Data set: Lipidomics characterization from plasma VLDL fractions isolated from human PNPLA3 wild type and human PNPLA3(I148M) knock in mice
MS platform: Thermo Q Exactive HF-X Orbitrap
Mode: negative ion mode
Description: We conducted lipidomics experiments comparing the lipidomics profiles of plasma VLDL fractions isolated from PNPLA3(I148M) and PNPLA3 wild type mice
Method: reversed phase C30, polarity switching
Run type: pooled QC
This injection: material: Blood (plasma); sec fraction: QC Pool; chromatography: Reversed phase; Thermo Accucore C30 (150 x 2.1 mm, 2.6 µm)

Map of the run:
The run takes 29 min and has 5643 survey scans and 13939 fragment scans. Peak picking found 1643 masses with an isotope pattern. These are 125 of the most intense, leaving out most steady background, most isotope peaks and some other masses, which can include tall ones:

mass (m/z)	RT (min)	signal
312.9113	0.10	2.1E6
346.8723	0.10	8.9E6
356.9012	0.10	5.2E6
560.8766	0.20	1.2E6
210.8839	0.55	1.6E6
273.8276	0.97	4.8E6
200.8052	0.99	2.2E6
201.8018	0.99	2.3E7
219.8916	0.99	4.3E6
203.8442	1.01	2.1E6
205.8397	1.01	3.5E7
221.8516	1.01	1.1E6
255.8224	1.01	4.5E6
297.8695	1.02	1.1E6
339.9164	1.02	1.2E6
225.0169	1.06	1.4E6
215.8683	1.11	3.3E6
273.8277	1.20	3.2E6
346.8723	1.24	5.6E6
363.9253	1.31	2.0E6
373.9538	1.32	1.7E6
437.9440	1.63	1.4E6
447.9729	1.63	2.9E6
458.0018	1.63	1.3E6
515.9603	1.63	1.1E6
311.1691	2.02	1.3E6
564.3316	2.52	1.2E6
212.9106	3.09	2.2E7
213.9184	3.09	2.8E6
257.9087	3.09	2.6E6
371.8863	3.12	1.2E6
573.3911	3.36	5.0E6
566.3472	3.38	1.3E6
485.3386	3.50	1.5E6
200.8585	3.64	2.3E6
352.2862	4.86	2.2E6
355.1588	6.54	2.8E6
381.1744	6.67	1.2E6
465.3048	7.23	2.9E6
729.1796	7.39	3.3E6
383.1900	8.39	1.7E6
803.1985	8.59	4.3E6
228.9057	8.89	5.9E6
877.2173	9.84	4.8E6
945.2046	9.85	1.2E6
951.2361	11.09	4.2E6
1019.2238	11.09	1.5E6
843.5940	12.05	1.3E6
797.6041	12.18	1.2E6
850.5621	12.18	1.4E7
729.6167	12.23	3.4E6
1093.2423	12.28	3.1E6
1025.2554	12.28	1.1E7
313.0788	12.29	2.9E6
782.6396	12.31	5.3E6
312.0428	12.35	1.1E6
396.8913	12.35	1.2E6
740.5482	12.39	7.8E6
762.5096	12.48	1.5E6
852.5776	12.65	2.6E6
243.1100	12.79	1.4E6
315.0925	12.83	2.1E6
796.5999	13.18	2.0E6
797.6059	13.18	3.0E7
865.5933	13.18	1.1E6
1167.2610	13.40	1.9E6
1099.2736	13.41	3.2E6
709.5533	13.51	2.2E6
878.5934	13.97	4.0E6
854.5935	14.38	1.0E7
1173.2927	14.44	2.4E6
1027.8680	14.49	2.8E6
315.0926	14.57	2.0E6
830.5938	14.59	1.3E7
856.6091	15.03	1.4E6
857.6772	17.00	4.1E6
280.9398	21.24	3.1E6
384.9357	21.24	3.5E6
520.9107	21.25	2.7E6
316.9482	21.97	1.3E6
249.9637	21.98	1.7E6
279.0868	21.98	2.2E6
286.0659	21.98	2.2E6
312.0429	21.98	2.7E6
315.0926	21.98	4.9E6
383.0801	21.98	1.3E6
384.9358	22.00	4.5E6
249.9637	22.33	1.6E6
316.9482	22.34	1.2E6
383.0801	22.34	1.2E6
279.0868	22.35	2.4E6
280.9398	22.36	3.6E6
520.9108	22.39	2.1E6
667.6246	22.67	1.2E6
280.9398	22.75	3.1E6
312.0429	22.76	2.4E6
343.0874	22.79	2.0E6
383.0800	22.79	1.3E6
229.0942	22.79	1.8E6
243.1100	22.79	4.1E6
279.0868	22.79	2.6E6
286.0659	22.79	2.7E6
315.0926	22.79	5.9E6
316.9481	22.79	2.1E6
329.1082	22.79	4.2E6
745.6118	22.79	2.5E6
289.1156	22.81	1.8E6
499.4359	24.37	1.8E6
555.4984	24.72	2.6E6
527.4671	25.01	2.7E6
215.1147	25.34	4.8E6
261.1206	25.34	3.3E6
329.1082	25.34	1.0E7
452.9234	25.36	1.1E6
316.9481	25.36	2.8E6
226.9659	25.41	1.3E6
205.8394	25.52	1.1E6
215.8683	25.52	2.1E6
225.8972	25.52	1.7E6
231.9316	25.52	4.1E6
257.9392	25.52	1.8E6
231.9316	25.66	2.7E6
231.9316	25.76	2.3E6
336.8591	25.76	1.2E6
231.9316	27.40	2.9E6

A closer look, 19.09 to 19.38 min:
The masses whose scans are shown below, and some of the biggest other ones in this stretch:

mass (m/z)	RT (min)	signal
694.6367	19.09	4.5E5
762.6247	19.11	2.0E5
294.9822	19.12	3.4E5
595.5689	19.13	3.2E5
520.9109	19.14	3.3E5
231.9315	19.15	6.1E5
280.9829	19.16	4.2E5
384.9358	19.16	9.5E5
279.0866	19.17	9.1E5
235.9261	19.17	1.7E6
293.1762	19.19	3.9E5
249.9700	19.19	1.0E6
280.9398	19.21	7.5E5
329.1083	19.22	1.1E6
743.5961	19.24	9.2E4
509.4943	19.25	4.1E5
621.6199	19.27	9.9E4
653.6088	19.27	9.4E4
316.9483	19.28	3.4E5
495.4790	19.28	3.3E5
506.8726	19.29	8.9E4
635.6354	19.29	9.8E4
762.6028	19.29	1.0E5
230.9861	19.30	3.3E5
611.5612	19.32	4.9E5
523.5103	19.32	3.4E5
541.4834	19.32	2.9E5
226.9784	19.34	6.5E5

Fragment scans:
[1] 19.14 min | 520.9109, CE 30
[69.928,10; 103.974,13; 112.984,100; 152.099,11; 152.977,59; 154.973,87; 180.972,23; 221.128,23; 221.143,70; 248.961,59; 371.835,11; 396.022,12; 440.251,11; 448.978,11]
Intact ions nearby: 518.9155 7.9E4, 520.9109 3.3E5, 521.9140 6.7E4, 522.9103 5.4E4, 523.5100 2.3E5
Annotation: Likely inorganic or metal-containing ion.

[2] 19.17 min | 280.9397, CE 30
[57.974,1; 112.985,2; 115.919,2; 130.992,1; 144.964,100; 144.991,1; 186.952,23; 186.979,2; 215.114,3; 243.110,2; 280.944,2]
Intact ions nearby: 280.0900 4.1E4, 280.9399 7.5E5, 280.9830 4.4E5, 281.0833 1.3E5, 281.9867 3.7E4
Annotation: Likely inorganic or metal-containing ion.

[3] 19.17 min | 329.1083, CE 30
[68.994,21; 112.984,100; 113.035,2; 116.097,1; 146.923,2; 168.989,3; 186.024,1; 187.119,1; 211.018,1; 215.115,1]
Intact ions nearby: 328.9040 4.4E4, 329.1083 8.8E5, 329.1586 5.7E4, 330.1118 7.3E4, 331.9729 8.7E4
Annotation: C10H16F3N4O5-; most likely C8H16N4O3 as [M+CF3COO]-. No structure assigned. Likely class: Carboxylic acids and derivatives. This ion alone may not settle the call.

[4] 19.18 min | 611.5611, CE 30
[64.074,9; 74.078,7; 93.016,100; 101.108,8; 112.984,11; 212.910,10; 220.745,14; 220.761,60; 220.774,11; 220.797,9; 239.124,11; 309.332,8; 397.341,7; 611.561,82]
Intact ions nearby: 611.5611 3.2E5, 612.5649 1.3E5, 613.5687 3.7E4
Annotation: Likely inorganic or metal-containing ion.

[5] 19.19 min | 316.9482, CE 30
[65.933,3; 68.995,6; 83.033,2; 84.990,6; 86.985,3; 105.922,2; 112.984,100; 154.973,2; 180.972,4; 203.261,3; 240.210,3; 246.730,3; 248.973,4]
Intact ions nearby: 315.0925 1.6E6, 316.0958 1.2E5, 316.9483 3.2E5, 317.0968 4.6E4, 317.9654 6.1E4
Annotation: Likely inorganic or metal-containing ion.

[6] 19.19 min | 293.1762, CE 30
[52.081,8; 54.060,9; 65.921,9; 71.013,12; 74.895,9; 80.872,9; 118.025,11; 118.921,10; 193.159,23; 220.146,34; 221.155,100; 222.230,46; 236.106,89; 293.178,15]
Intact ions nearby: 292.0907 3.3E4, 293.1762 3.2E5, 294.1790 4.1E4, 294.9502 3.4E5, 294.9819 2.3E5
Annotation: C17H25O4-; most likely C17H26O4 as [M-H]-. No structure assigned. This scan alone may not settle the call.
Ranked candidates for C17H26O4 [M-H]-: CC(C)(C)C1=CC(O)(CCC(=O)O)C=C(C(C)(C)C)C1=O (0.33); CCOC(=O)C1=CC(O)(C(C)(C)C)C(=O)C(C(C)(C)C)=C1 (0.04); (3,5-ditert-butyl-4-hydroxyphenyl) 3-hydroxypropanoate, CC(C)(C)c1cc(OC(=O)CCO)cc(C(C)(C)C)c1O (0.04); something else (0.59)

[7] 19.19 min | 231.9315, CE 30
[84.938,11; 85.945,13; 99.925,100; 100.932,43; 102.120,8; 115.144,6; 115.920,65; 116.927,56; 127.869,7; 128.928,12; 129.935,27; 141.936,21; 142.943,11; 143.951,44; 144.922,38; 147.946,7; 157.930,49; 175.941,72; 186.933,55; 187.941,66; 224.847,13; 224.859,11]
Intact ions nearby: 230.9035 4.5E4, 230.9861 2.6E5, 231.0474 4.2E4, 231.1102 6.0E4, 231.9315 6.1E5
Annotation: Likely inorganic or metal-containing ion.

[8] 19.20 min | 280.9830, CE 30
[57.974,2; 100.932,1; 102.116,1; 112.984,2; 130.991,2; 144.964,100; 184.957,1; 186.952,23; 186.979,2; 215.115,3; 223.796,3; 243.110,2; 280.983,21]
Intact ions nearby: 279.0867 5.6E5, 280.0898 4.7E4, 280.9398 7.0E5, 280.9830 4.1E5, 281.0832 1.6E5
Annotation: Likely inorganic or metal-containing ion. The spectrum may be mixed.

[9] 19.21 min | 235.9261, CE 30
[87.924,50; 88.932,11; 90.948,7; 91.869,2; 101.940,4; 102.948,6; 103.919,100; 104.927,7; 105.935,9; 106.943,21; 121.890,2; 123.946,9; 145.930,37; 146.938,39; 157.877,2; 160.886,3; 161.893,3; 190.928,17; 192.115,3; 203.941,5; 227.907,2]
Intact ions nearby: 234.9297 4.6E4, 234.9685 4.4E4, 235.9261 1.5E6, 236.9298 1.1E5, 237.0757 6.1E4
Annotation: Likely inorganic or metal-containing ion.

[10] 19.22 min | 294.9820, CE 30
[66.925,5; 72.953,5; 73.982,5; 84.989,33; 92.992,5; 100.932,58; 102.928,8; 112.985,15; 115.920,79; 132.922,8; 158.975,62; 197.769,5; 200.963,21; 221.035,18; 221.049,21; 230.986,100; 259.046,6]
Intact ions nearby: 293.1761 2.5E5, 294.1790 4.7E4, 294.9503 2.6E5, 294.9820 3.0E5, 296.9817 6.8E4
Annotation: Likely inorganic or metal-containing ion.

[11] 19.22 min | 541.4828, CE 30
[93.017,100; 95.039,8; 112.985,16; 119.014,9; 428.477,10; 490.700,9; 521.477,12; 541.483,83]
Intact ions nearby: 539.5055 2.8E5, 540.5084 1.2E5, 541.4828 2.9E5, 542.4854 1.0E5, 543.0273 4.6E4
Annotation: Composition C33H65O5-; not identified further. This ion alone may not settle the call. Much of the strong signal is not assigned to this ion.

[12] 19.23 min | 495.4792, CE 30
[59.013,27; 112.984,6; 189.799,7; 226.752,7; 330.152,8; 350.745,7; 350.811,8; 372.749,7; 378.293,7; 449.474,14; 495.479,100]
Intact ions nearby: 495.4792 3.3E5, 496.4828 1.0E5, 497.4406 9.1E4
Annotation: Neutral losses: CH2O2 to 449.474. Tentative composition C32H63O3-.

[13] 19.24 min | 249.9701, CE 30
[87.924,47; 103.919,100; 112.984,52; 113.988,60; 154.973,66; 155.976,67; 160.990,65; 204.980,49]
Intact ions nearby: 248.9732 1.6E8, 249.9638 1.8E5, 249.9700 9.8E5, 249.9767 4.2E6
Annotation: Likely inorganic or metal-containing ion. The spectrum may be mixed.

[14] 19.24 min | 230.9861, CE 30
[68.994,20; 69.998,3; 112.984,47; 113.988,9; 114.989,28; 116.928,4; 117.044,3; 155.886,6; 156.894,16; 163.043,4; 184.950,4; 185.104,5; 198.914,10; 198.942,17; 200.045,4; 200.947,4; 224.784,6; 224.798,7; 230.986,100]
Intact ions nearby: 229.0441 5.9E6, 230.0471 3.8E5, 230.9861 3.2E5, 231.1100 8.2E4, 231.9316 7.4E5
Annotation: Likely inorganic or metal-containing ion.

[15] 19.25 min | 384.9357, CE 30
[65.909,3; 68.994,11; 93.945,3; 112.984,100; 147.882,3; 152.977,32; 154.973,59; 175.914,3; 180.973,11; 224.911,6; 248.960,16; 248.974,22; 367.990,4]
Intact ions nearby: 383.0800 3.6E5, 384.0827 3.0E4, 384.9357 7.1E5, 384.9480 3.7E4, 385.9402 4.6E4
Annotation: Likely inorganic or metal-containing ion.

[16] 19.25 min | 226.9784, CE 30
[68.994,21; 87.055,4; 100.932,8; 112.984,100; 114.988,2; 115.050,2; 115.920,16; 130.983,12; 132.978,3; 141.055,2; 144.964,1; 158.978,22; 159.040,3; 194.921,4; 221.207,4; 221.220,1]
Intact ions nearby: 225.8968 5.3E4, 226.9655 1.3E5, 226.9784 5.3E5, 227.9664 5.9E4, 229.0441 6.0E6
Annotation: Likely inorganic or metal-containing ion.

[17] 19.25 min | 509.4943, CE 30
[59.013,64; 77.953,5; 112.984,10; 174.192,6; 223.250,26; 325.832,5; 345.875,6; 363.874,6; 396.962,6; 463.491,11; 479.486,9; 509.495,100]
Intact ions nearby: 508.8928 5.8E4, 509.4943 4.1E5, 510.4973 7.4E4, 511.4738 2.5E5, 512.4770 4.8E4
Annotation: Tentative composition C33H65O3-. This scan alone may not settle the call.

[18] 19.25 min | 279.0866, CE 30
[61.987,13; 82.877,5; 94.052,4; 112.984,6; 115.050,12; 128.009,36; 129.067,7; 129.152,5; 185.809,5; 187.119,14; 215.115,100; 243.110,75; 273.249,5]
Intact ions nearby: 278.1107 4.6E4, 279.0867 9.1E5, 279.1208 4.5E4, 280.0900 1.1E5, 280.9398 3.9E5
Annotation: Neutral losses: HCl to 243.110. Ranked ion formulas (unconfirmed): C9H16ClN4O4-, score 0.27.

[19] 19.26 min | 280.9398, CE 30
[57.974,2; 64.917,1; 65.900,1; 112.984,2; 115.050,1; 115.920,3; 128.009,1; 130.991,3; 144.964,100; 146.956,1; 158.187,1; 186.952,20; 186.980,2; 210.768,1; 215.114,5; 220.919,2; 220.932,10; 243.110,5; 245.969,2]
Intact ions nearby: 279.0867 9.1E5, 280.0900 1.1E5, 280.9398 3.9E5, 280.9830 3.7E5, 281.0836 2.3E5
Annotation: Likely inorganic or metal-containing ion. The spectrum may be mixed.

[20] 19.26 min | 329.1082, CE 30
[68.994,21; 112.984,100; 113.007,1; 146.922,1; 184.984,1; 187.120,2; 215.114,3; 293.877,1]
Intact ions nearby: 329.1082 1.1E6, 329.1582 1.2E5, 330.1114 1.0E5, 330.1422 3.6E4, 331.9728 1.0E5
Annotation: C10H16F3N4O5-; most likely C8H16N4O3 as [M+CF3COO]-. No structure assigned. Likely class: Carboxylic acids and derivatives. This ion alone may not settle the call.

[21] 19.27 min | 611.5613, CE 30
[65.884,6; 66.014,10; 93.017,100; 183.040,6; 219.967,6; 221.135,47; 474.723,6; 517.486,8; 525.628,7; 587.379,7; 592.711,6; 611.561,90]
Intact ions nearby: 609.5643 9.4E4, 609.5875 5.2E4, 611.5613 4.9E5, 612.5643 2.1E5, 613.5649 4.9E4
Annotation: Likely inorganic or metal-containing ion. This scan alone may not settle the call.

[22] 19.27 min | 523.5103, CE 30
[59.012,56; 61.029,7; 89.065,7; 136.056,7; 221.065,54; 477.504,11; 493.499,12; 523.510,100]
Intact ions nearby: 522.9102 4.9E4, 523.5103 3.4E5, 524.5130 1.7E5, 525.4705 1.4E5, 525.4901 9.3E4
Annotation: Neutral losses: CH2O to 493.499, CH2O2 to 477.504. Tentative composition C34H67O3-.

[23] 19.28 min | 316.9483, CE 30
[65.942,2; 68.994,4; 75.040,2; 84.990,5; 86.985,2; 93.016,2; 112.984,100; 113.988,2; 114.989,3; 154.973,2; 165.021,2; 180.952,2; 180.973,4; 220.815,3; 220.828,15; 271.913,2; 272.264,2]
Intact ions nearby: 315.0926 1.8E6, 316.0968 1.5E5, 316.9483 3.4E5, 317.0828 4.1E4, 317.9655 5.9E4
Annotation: Likely inorganic or metal-containing ion.

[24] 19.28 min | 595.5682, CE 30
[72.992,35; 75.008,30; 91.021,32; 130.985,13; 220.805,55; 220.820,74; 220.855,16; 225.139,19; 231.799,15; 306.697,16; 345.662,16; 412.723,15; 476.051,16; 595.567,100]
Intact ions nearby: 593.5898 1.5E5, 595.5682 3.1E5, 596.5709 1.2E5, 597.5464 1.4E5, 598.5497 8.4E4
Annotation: Likely inorganic or metal-containing ion.

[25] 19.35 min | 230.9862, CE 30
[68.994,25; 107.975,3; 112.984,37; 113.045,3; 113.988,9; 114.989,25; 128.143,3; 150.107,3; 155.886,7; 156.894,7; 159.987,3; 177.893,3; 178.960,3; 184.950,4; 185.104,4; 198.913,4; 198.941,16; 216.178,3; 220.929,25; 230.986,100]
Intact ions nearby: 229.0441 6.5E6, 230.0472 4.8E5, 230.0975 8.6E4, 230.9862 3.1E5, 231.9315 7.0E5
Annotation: Likely inorganic or metal-containing ion.

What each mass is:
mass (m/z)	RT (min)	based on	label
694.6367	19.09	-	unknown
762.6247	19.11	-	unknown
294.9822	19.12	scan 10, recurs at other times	probably an inorganic or metal-containing ion (perhaps background, or a peak's tail)
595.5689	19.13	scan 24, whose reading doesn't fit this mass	unknown
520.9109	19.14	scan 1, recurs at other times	probably an inorganic or metal-containing ion (perhaps background, or a peak's tail)
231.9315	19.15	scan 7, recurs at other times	probably an inorganic or metal-containing ion (perhaps background, or a peak's tail)
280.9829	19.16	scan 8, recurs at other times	probably an inorganic or metal-containing ion (perhaps background, or a peak's tail)
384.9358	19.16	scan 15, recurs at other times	probably an inorganic or metal-containing ion (perhaps background, or a peak's tail)
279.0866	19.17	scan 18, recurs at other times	unknown (perhaps background, or a peak's tail)
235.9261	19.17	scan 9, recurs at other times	probably an inorganic or metal-containing ion (perhaps background, or a peak's tail)
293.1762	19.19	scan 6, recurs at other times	probably C17H26O4 [M-H]- (perhaps background, or a peak's tail)
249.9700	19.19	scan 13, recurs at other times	probably an inorganic or metal-containing ion (perhaps background, or a peak's tail)
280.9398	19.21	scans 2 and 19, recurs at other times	probably an inorganic or metal-containing ion (perhaps background, or a peak's tail)
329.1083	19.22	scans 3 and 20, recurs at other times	probably C8H16N4O3 [M+CF3COO]- (perhaps background, or a peak's tail)
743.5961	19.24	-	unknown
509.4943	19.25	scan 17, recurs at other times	tentatively C33H65O3- (perhaps background, or a peak's tail)
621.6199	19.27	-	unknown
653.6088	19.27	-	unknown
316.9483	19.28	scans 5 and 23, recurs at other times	probably an inorganic or metal-containing ion (perhaps background, or a peak's tail)
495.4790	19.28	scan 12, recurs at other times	tentatively C32H63O3- (perhaps background, or a peak's tail)
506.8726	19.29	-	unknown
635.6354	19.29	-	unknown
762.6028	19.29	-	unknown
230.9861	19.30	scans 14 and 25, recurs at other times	probably an inorganic or metal-containing ion (perhaps background, or a peak's tail)
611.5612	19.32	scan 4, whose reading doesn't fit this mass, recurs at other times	unknown (perhaps background, or a peak's tail)
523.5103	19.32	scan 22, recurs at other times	tentatively C34H67O3- (perhaps background, or a peak's tail)
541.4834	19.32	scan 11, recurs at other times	probably C33H65O5- (the spectrum may be mixed) (perhaps background, or a peak's tail)
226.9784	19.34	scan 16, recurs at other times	probably an inorganic or metal-containing ion (perhaps background, or a peak's tail)